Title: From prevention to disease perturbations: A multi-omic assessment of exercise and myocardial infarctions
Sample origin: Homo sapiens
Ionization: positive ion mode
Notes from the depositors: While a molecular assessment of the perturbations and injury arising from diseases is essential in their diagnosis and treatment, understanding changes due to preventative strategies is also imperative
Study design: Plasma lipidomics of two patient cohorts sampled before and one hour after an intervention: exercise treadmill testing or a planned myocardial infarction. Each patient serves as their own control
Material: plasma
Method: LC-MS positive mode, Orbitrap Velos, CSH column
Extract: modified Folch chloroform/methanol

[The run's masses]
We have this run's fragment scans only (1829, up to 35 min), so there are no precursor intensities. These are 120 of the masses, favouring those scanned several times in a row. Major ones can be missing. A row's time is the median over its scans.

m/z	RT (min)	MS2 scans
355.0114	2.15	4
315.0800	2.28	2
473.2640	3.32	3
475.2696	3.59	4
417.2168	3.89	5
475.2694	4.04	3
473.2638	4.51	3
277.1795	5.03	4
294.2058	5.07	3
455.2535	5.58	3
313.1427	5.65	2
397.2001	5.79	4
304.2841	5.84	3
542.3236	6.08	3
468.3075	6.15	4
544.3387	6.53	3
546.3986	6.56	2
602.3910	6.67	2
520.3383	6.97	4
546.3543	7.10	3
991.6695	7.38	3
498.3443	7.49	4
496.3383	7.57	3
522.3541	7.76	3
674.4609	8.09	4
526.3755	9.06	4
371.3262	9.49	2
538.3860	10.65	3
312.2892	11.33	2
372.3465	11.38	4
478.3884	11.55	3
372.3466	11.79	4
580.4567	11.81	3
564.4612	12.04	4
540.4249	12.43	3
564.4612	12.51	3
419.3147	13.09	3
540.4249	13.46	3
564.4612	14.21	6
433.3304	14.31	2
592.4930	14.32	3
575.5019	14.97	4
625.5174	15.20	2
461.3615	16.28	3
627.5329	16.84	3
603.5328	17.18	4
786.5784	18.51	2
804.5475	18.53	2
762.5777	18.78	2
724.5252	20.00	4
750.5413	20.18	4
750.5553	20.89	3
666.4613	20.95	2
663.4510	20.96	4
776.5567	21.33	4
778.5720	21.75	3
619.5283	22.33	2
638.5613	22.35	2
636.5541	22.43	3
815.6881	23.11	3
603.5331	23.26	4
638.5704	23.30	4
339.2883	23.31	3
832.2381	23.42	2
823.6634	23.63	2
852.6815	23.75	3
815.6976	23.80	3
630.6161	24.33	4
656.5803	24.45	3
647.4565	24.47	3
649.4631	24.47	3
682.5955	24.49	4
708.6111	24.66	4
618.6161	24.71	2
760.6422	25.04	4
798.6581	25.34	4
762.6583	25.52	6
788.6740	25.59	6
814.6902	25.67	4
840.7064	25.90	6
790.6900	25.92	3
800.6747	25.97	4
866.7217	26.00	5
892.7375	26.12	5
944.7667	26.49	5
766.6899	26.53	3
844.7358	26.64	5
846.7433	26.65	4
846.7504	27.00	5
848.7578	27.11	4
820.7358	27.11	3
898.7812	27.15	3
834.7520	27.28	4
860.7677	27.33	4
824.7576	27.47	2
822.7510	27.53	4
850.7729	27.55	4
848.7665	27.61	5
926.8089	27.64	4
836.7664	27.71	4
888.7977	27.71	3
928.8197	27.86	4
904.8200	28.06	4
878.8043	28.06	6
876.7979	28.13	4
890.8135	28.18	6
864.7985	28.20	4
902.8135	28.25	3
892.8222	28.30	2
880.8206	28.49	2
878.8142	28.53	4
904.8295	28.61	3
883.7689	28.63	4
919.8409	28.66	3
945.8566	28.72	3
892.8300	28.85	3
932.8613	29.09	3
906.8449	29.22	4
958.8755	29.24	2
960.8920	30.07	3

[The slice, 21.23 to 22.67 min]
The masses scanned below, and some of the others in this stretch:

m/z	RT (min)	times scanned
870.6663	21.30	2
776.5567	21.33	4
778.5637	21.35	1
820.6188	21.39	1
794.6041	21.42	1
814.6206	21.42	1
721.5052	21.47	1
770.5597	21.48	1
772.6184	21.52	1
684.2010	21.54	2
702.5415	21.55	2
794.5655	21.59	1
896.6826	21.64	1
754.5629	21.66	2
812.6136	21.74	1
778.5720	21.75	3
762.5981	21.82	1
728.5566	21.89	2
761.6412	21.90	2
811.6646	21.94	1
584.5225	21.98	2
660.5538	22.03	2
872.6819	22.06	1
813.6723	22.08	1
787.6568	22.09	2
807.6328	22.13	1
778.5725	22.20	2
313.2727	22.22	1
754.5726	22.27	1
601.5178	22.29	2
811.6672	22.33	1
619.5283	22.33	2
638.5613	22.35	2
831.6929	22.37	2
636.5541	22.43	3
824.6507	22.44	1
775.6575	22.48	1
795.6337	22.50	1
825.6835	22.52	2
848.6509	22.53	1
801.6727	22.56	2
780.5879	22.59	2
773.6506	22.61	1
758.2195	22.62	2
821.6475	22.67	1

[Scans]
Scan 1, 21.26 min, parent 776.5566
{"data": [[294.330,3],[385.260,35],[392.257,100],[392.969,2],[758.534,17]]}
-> Probably PE 40:5, C45H80NO8P, as [M+H-H2O]+. This scan alone may not settle the call.
Peak assignments:
- 385.260 C24H35NO3+•

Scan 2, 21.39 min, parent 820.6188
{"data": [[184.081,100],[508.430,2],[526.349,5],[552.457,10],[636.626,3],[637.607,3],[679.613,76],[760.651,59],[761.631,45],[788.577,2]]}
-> Tentative composition C48H87NO7P+.

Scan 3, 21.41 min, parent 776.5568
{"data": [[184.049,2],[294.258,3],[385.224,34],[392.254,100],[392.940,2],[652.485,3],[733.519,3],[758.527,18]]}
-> A weak lead: PE 40:5, C45H80NO8P, [M+H-H2O]+. This scan alone may not settle the call.
Peak assignments:
- 758.527 C45H75O7P+•
- 392.254 C19H39NO5P+

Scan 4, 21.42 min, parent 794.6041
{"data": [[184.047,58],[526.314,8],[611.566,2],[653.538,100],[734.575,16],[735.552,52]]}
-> Tentative composition C46H85NO7P+. This scan alone may not settle the call.

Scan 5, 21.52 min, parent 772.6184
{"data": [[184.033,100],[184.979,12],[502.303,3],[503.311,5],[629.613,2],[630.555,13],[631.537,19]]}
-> Tentative composition C44H87NO7P+. This scan alone may not settle the call.

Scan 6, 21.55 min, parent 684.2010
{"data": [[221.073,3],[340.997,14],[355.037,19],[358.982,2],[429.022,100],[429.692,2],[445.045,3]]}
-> Reads as siloxane background ion. This scan alone may not settle the call.

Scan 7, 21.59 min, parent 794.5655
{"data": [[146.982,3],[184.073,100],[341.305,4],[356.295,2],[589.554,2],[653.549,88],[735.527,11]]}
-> Ion formula C45H81NO8P+; adduct and structure open.
Peak assignments:
- 653.549 C43H73O4+
- 341.305 C21H41O3+
- 184.073 C5H15NO4P+

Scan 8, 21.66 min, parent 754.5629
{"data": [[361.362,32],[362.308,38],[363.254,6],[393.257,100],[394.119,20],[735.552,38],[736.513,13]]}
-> Tentative composition C43H79NO7P+. The selected precursor is its M+2 isotope peak.

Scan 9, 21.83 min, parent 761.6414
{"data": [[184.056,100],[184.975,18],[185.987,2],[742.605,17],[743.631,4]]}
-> Tentative composition C43H88N2O6P+. The selected precursor is its M+2 isotope peak.

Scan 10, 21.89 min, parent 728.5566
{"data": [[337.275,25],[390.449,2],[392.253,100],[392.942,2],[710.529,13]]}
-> Tentative composition C41H79NO7P+. This scan alone may not settle the call.

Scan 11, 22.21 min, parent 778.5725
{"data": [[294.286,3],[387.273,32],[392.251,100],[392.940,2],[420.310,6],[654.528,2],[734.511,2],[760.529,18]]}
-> A weak lead: PE 40:4, C45H82NO8P, [M+H-H2O]+.
Peak assignments:
- 420.310 C25H42NO4+

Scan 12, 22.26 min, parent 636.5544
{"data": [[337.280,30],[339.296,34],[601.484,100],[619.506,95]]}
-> Ion formula C39H74NO5+; adduct and structure open. Much of the strong signal is not assigned to this ion.

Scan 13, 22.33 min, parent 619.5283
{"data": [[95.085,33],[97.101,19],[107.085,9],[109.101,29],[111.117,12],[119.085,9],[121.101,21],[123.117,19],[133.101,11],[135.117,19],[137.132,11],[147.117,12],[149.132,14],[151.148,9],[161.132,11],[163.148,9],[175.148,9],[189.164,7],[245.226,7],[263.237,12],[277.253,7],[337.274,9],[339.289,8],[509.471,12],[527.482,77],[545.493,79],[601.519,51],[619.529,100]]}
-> Ion C39H71O5+, likely [M+H]+ of C39H70O5; structure open.
Peak assignments:
- 619.529 precursor
- 601.519 C39H69O4+ (H2O lost)
- 545.493 C36H65O3+ (C3H6O2 lost)
- 527.482 C36H63O2+ (C3H8O3 lost)
- 509.471 C36H61O+
- 339.289 C21H39O3+
- 337.274 C21H37O3+
- 277.253 C19H33O+
- 263.237 C18H31O+
- 245.226 C18H29+
- 189.164 C14H21+
- 175.148 C13H19+
- 163.148 C12H19+
- 161.132 C12H17+
- 151.148 C11H19+
- 149.132 C11H17+
- 147.117 C11H15+
- 137.132 C10H17+
- 135.117 C10H15+
- 133.101 C10H13+
- 123.117 C9H15+
- 121.101 C9H13+
- 119.085 C9H11+
- 111.117 C8H15+
- 109.101 C8H13+
- 107.085 C8H11+
- 97.101 C7H13+
- 95.085 C7H11+

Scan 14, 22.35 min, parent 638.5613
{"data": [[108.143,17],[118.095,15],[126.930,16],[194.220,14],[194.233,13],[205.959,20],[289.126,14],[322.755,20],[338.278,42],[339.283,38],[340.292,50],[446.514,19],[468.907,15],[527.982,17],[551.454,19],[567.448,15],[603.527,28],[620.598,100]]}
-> Reads as inorganic or metal-containing ion. This scan alone may not settle the call.

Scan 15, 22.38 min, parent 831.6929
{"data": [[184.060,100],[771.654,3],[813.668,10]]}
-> Ion C47H96N2O7P+, likely [M+H]+ of C47H95N2O7P; structure open. This scan alone may not settle the call.
Peak assignments:
- 184.060 C8H10NO4+

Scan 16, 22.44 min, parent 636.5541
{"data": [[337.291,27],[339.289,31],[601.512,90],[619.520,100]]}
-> Tentative composition C39H74NO5+. This scan alone may not settle the call.

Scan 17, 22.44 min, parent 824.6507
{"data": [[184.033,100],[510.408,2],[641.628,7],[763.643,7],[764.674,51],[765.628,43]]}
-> Ion formula C48H91NO7P+; adduct and structure open. This scan alone may not settle the call.

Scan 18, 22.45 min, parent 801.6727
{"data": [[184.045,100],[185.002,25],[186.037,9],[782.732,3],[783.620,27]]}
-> Tentative composition C46H92N2O6P+. The selected precursor is its M+2 isotope peak.

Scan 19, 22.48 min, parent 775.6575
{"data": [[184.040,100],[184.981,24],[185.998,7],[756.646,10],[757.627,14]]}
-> Tentative composition C44H90N2O6P+. The selected precursor is its M+2 isotope peak.

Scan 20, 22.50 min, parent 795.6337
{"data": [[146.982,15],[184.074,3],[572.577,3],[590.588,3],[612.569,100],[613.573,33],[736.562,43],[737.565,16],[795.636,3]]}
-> Ion C44H89N2NaO6P+, likely [M+Na]+ of C44H89N2O6P; structure open.
Peak assignments:
- 795.636 precursor
- 736.562 C41H80NNaO6P+ (C3H9N lost)
- 146.982 C2H5NaO4P+

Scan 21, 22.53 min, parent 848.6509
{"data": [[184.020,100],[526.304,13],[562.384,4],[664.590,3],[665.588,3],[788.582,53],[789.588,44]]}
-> Tentative composition C50H91NO7P+. This scan alone may not settle the call. Much of the strong signal is not assigned to this ion.

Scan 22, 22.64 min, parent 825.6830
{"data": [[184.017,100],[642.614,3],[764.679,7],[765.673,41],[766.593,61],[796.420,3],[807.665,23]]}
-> Ion formula C48H94N2O6P+; adduct and structure open. This scan alone may not settle the call.

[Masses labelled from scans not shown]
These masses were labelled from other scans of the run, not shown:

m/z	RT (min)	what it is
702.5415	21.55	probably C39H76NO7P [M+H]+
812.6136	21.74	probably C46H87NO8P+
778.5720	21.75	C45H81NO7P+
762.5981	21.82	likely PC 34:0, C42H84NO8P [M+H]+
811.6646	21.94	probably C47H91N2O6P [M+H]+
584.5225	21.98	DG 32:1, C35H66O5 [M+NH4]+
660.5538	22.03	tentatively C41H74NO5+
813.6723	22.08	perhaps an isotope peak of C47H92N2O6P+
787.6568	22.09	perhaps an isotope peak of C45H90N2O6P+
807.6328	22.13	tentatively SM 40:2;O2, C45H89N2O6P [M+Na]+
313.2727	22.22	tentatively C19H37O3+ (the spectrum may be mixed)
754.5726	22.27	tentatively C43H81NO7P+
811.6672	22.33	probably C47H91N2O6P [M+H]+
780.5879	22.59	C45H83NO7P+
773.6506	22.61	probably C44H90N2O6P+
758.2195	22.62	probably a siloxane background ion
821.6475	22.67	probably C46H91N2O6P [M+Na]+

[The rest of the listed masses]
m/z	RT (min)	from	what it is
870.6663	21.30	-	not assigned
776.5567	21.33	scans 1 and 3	likely PE 40:5, C45H80NO8P [M+H-H2O]+
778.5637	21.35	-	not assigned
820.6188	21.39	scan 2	tentatively C48H87NO7P+
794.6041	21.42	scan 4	tentatively C46H85NO7P+
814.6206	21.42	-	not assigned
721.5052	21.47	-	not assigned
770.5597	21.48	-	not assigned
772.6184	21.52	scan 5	tentatively C44H87NO7P+
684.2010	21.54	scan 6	probably a siloxane background ion
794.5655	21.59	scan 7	C45H81NO8P+
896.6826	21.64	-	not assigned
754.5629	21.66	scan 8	perhaps an isotope peak of C43H79NO7P+
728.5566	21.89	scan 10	tentatively C41H79NO7P+
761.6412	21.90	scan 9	perhaps an isotope peak of C43H88N2O6P+
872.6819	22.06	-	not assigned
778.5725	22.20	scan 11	tentatively PE 40:4, C45H82NO8P [M+H-H2O]+
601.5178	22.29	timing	probably [M+H-H2O]+ of the molecule that gives 619.5283 (C39H70O5)
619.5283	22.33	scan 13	probably C39H70O5 [M+H]+
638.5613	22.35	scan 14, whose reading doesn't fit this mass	not assigned
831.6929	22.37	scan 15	probably C47H95N2O7P [M+H]+
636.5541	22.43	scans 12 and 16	probably C39H74NO5+ (the spectrum may be mixed)
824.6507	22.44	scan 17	probably C48H91NO7P+
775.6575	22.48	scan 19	perhaps an isotope peak of C44H90N2O6P+
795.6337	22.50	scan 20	probably C44H89N2O6P [M+Na]+
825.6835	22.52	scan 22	probably C48H94N2O6P+
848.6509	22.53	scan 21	tentatively C50H91NO7P+ (the spectrum may be mixed)
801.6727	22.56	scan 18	perhaps an isotope peak of C46H92N2O6P+

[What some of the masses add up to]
- At 22.33 min, 2 masses probably come from one molecule, C39H70O5: 619.5283 [M+H]+ and 601.5178 [M+H-H2O]+.